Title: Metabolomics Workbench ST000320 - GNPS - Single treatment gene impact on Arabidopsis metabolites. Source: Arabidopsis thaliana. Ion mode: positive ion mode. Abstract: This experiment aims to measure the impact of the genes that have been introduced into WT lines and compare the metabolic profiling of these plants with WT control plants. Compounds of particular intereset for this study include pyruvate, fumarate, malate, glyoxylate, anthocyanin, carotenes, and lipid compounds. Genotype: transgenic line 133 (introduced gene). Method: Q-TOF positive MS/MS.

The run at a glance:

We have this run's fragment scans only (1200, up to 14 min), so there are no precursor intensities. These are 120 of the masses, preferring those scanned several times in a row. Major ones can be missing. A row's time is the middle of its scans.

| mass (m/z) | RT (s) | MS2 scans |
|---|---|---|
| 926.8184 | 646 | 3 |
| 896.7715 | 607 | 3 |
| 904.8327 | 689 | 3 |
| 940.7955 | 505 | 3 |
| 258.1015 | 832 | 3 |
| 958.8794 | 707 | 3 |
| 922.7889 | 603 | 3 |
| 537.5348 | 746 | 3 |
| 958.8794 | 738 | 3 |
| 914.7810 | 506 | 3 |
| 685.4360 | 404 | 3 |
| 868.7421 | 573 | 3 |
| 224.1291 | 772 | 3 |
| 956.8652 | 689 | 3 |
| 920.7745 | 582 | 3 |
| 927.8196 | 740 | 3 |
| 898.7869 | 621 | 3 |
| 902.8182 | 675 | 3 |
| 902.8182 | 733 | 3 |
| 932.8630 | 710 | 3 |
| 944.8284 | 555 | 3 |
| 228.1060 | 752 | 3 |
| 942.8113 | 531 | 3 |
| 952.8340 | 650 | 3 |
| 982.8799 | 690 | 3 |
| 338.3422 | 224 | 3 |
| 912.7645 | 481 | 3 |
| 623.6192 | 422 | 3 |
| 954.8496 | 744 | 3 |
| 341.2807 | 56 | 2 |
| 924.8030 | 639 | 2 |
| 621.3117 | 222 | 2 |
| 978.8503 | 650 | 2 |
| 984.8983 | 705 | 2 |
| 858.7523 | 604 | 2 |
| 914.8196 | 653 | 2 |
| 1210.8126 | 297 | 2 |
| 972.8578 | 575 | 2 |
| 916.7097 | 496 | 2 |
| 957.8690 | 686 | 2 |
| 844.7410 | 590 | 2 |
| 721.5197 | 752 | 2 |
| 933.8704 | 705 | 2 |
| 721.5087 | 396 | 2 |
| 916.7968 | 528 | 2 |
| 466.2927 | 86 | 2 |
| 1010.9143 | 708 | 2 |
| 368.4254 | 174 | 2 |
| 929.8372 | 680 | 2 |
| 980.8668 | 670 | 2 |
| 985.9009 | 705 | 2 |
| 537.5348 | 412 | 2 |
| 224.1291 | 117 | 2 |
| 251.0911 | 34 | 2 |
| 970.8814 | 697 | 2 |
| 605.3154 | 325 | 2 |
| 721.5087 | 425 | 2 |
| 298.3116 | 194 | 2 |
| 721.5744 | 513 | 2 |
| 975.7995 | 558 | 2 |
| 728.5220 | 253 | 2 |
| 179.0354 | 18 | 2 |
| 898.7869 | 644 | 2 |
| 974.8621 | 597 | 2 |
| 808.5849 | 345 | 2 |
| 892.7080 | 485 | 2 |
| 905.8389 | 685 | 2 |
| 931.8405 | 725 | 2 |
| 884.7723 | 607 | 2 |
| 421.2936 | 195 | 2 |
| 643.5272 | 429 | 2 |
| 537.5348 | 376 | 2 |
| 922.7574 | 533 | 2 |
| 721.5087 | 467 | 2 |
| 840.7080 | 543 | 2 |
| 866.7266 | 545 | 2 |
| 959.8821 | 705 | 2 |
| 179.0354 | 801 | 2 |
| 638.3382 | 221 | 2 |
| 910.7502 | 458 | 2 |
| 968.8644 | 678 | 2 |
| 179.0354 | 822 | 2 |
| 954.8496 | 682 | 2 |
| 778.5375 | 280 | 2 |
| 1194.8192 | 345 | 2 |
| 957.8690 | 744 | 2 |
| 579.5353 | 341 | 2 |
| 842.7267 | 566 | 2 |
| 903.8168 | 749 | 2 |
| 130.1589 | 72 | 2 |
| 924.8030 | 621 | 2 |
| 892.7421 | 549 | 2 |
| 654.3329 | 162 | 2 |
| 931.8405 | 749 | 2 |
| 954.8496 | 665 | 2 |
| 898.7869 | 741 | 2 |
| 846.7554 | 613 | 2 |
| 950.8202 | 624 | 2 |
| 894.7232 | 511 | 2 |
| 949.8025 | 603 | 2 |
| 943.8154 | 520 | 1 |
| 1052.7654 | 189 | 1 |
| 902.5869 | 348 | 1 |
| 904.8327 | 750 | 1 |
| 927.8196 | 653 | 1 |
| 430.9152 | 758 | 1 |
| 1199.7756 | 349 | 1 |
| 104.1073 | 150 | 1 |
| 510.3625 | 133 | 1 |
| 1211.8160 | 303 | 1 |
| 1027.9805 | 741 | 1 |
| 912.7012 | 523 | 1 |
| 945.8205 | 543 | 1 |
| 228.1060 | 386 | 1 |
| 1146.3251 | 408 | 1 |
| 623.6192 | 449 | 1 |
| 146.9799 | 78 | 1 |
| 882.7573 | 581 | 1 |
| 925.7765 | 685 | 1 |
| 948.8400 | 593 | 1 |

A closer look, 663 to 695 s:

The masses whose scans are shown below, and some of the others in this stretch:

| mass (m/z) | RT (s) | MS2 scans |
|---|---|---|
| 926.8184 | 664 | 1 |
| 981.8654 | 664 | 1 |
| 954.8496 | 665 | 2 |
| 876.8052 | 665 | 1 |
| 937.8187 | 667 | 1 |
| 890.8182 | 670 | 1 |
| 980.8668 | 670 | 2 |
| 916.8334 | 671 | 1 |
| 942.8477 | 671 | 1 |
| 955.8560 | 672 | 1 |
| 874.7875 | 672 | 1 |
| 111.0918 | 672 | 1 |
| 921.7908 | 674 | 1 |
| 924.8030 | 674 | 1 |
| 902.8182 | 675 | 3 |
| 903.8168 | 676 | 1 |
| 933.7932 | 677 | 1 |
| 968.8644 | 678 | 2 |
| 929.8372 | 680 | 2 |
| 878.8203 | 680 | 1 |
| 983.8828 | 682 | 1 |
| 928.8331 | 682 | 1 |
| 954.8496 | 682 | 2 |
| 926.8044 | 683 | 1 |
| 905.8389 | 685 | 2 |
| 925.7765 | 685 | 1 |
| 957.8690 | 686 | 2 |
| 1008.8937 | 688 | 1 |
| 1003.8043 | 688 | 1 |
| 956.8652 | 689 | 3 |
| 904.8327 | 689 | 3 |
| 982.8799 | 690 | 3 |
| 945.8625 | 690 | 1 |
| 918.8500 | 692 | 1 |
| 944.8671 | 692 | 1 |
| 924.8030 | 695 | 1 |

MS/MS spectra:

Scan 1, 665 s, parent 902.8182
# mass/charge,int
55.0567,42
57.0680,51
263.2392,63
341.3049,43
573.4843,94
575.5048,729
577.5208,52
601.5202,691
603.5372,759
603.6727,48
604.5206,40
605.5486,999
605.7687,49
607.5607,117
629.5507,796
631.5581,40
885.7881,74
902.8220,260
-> Lipid: TG 54:3 (C57H104O6, [M+NH4]+).
Assigned peaks: 902.8220 C57H108NO6+ precursor; 885.7881 C57H105O6+; 629.5507 C41H73O4+; 605.5486 C39H73O4+; 601.5202 C39H69O4+; 575.5048 C37H67O4+; 573.4843 C37H65O4+; 341.3049 C21H41O3+

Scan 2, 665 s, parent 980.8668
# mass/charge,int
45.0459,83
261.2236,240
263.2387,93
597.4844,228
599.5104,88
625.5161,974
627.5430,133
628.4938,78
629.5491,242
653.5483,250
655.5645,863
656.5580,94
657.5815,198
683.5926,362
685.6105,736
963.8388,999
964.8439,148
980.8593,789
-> Level 3: TG 60:6 | C63H110O6 | [M+NH4]+.
Assigned peaks: 980.8593 C63H114NO6+ precursor; 963.8388 C63H111O6+; 685.6105 C45H81O4+; 683.5926 C45H79O4+; 657.5815 C43H77O4+; 656.5580 C42H74NO4+; 655.5645 C43H75O4+; 653.5483 C43H73O4+; 629.5491 C41H73O4+; 628.4938 C39H66NO5+; 625.5161 C41H69O4+; 597.4844 C39H65O4+

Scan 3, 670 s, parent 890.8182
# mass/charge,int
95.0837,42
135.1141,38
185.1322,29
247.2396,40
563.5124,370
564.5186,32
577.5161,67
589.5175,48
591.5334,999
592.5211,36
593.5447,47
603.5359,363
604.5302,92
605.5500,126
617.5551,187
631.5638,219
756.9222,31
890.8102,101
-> Level 3: TG 53:2 | C56H104O6 | [M+NH4]+. Only the total of carbons and double bonds is known.
Assigned peaks: 890.8102 C56H108NO6+ precursor; 631.5638 C41H75O4+; 605.5500 C39H73O4+; 604.5302 C38H70NO4+; 603.5359 C39H71O4+; 591.5334 C38H71O4+; 589.5175 C38H69O4+; 577.5161 C37H69O4+

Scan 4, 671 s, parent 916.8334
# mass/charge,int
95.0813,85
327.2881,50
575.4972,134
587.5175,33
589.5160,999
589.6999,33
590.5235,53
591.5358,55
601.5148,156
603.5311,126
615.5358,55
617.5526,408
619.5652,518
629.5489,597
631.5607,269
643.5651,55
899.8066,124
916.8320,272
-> triacylglycerol; TG 55:3; C58H106O6; [M+NH4]+.
Assigned peaks: 916.8320 C58H110NO6+ precursor; 899.8066 C58H107O6+; 643.5651 C42H75O4+; 629.5489 C41H73O4+; 619.5652 C40H75O4+; 615.5358 C40H71O4+; 603.5311 C39H71O4+; 591.5358 C38H71O4+; 589.5160 C38H69O4+; 327.2881 C20H39O3+

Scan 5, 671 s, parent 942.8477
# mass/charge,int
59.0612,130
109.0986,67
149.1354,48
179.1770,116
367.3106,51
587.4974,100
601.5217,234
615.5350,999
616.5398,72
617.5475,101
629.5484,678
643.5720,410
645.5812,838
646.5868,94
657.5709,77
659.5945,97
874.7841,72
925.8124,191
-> Formula only (level 4): ion C60H112NO6+; adduct uncertain.
Assigned peaks: 874.7841 C55H104NO6+; 659.5945 C43H79O4+; 645.5812 C42H77O4+; 629.5484 C41H73O4+; 617.5475 C40H73O4+; 615.5350 C40H71O4+

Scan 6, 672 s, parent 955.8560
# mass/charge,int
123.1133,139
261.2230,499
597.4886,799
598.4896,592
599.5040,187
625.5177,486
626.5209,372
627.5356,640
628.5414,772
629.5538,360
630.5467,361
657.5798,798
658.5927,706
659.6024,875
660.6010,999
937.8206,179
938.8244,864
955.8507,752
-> The ion is C61H112NO6+. (p = 0.92) Class: Glycerolipids. The selected precursor is its M+1 isotope peak.

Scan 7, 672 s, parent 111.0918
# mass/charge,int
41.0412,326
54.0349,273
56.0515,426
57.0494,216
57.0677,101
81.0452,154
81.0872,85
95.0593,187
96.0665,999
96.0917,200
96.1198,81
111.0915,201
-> The ion is C6H11N2+. A better scan would help confirm this. Much of the strong signal is not assigned to this ion.

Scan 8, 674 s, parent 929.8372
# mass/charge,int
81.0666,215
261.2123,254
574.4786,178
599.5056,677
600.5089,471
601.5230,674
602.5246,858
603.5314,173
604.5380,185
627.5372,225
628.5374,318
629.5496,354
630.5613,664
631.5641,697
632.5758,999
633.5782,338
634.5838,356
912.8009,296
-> Ion formula probably C59H110NO6+. The selected precursor is its M+1 isotope peak.

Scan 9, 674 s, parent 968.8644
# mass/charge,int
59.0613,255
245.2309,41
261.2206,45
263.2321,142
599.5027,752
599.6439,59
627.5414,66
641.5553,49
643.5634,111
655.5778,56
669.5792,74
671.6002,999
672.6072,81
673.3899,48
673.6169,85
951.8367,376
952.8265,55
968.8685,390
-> Lipid: TG 59:5 (C62H110O6, [M+NH4]+).
Assigned peaks: 968.8685 C62H114NO6+ precursor; 952.8265 C61H110NO6+; 951.8367 C62H111O6+; 669.5792 C44H77O4+; 643.5634 C42H75O4+; 599.5027 C39H67O4+; 261.2206 C18H29O+

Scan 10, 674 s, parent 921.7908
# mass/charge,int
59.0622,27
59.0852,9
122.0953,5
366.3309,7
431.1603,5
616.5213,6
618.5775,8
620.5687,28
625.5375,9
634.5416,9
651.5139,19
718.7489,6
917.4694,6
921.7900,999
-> Elutes with scan 4, and the two masses fit one molecule, C58H106O6, as [M+NH4]+ there and [M+Na]+ here. The ion is then C58H106NaO6+.

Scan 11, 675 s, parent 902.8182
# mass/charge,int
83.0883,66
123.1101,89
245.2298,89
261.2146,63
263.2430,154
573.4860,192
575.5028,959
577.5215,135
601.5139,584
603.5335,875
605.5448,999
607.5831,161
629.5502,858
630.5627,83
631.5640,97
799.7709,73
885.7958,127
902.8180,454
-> Lipid: TG 54:3 (C57H104O6, [M+NH4]+).
Assigned peaks: 902.8180 C57H108NO6+ precursor; 799.7709 C50H103O6+; 631.5640 C41H75O4+; 630.5627 C37H76NO6+; 629.5502 C41H73O4+; 603.5335 C39H71O4+; 575.5028 C37H67O4+; 573.4860 C37H65O4+

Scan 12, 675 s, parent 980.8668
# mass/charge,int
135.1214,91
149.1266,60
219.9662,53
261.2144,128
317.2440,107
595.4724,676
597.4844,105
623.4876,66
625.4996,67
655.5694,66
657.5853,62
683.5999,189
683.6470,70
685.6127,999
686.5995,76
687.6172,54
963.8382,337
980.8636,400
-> [M+NH4]+ of TG 60:6, C63H110O6 (rule-based lipid annotation).
Assigned peaks: 980.8636 C63H114NO6+ precursor; 963.8382 C63H111O6+; 685.6127 C45H81O4+; 597.4844 C39H65O4+; 595.4724 C39H63O4+

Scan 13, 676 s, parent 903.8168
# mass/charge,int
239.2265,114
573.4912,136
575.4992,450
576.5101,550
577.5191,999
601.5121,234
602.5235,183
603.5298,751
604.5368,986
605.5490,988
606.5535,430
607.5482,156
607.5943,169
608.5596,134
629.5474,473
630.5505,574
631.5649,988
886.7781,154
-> Ion formula probably C57H108NO6+. The selected precursor is its M+1 isotope peak.

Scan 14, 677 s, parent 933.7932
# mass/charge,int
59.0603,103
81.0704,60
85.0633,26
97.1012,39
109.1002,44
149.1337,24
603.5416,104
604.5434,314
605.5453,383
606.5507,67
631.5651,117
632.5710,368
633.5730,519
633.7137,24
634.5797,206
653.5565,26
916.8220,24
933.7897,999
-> Ion formula probably C61H105O6+.

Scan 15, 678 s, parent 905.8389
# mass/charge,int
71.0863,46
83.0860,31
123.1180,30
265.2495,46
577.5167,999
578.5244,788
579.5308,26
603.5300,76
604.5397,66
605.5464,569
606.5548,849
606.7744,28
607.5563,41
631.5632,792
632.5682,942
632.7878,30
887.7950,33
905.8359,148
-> Ion formula probably C57H110NO6+.

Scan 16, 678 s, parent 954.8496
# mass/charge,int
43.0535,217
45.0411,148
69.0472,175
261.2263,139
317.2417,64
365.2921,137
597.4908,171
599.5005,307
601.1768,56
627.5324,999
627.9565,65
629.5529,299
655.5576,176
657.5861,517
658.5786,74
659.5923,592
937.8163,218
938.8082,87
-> The ion is C61H112NO6+. (p = 0.98). Class: Glycerolipids. A better scan would help confirm this.
Assigned peaks: 937.8163 C61H109O6+; 658.5786 C42H76NO4+; 627.5324 C41H71O4+; 599.5005 C39H67O4+; 365.2921 C22H39NO3+•; 43.0535 C3H7+

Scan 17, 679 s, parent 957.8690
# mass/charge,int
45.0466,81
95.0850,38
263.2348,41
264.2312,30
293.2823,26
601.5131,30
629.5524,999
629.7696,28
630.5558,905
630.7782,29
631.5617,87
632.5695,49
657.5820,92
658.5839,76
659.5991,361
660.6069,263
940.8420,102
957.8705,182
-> The ion is C61H114NO6+. The selected precursor is its M+1 isotope peak.

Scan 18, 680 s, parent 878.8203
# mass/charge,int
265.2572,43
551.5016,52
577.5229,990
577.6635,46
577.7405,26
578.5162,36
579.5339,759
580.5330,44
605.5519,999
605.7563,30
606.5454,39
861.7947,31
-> Lipid: TG 52:1 (C55H104O6, [M+NH4]+). Sum composition; the individual chains are not resolved.
Assigned peaks: 605.5519 C39H73O4+; 579.5339 C37H71O4+; 577.6635 C41H85+; 551.5016 C35H67O4+

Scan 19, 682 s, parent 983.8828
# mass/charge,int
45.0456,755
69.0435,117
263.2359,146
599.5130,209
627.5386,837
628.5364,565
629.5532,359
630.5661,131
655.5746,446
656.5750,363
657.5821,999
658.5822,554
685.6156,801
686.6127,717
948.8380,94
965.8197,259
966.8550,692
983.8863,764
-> The ion is C63H116NO6+. The selected precursor is its M+1 isotope peak.

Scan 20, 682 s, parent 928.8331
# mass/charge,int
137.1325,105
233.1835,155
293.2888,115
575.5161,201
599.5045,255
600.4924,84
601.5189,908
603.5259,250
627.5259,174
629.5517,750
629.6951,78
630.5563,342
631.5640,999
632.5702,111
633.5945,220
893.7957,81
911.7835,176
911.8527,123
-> triacylglycerol; TG 56:4; C59H106O6; [M+NH4]+.
Assigned peaks: 893.7957 C59H105O5+; 631.5640 C41H75O4+; 629.6951 C45H89+; 629.5517 C41H73O4+; 601.5189 C39H69O4+; 599.5045 C39H67O4+; 137.1325 C10H17+

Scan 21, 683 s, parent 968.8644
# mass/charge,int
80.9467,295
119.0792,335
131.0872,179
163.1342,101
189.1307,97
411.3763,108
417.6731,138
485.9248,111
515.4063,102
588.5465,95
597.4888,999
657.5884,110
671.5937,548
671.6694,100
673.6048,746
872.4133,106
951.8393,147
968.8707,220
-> Ion C62H114NO6+, likely [M+NH4]+ of C62H110O6; structure open.

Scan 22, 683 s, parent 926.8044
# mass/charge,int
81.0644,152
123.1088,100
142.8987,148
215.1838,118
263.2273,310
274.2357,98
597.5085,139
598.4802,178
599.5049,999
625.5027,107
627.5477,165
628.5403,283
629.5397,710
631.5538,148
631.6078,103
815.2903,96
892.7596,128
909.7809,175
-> Ion formula probably C59H106NO6+. The selected precursor is its M+2 isotope peak.

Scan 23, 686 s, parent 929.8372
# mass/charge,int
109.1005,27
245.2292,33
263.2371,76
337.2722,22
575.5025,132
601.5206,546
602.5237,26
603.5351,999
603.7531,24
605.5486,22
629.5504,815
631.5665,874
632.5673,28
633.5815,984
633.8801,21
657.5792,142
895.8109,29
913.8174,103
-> Ion formula probably C59H110NO6+.

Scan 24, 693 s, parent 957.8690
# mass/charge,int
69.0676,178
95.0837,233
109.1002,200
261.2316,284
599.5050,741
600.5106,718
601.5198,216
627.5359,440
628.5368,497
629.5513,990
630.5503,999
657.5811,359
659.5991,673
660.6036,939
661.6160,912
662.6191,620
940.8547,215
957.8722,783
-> The ion is C61H114NO6+. The selected precursor is its M+1 isotope peak.

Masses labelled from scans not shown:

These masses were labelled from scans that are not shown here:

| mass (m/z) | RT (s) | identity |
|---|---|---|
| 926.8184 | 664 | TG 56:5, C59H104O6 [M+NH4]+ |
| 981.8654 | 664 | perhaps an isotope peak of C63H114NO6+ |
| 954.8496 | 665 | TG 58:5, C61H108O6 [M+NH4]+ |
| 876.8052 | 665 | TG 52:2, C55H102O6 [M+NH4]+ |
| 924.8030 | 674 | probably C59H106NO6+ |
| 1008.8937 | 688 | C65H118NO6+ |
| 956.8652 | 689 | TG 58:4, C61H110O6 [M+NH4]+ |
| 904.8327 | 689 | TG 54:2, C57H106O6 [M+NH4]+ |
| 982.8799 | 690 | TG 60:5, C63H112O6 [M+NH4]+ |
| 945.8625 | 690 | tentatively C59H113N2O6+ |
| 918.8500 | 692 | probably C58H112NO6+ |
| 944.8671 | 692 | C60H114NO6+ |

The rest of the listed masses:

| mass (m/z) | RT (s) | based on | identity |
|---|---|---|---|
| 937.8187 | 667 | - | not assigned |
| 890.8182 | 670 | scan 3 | TG 53:2, C56H104O6 [M+NH4]+ |
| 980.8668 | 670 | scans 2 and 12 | TG 60:6, C63H110O6 [M+NH4]+ |
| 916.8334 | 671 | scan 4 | TG 55:3, C58H106O6 [M+NH4]+ |
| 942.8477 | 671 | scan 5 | C60H112NO6+ |
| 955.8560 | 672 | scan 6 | perhaps an isotope peak of C61H112NO6+ |
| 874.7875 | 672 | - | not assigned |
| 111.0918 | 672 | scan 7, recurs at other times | probably C6H11N2+ (the spectrum may be mixed) (perhaps background, or a peak's tail) |
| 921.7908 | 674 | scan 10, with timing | probably [M+Na]+ of the molecule that gives 916.8334 (TG 55:3) |
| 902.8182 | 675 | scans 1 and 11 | TG 54:3, C57H104O6 [M+NH4]+ |
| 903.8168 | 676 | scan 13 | perhaps an isotope peak of C57H108NO6+ |
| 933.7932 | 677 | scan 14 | tentatively C61H105O6+ |
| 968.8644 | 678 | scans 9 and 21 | TG 59:5, C62H110O6 [M+NH4]+ |
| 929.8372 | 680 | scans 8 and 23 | perhaps an isotope peak of C59H110NO6+ |
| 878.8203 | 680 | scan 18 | TG 52:1, C55H104O6 [M+NH4]+ |
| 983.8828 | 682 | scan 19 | perhaps an isotope peak of C63H116NO6+ |
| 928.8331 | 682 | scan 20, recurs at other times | TG 56:4, C59H106O6 [M+NH4]+ (perhaps background, or a peak's tail) |
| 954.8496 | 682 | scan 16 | probably C61H112NO6+ |
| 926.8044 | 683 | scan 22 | perhaps an isotope peak of C59H106NO6+ |
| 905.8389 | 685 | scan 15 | perhaps an isotope peak of C57H110NO6+ |
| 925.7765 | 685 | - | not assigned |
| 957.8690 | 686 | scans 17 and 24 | perhaps an isotope peak of C61H114NO6+ |
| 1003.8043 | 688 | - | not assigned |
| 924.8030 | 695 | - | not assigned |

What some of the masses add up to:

- At 671 s, 2 masses probably come from one molecule, TG 55:3 (C58H106O6): 916.8334 [M+NH4]+ and 921.7908 [M+Na]+.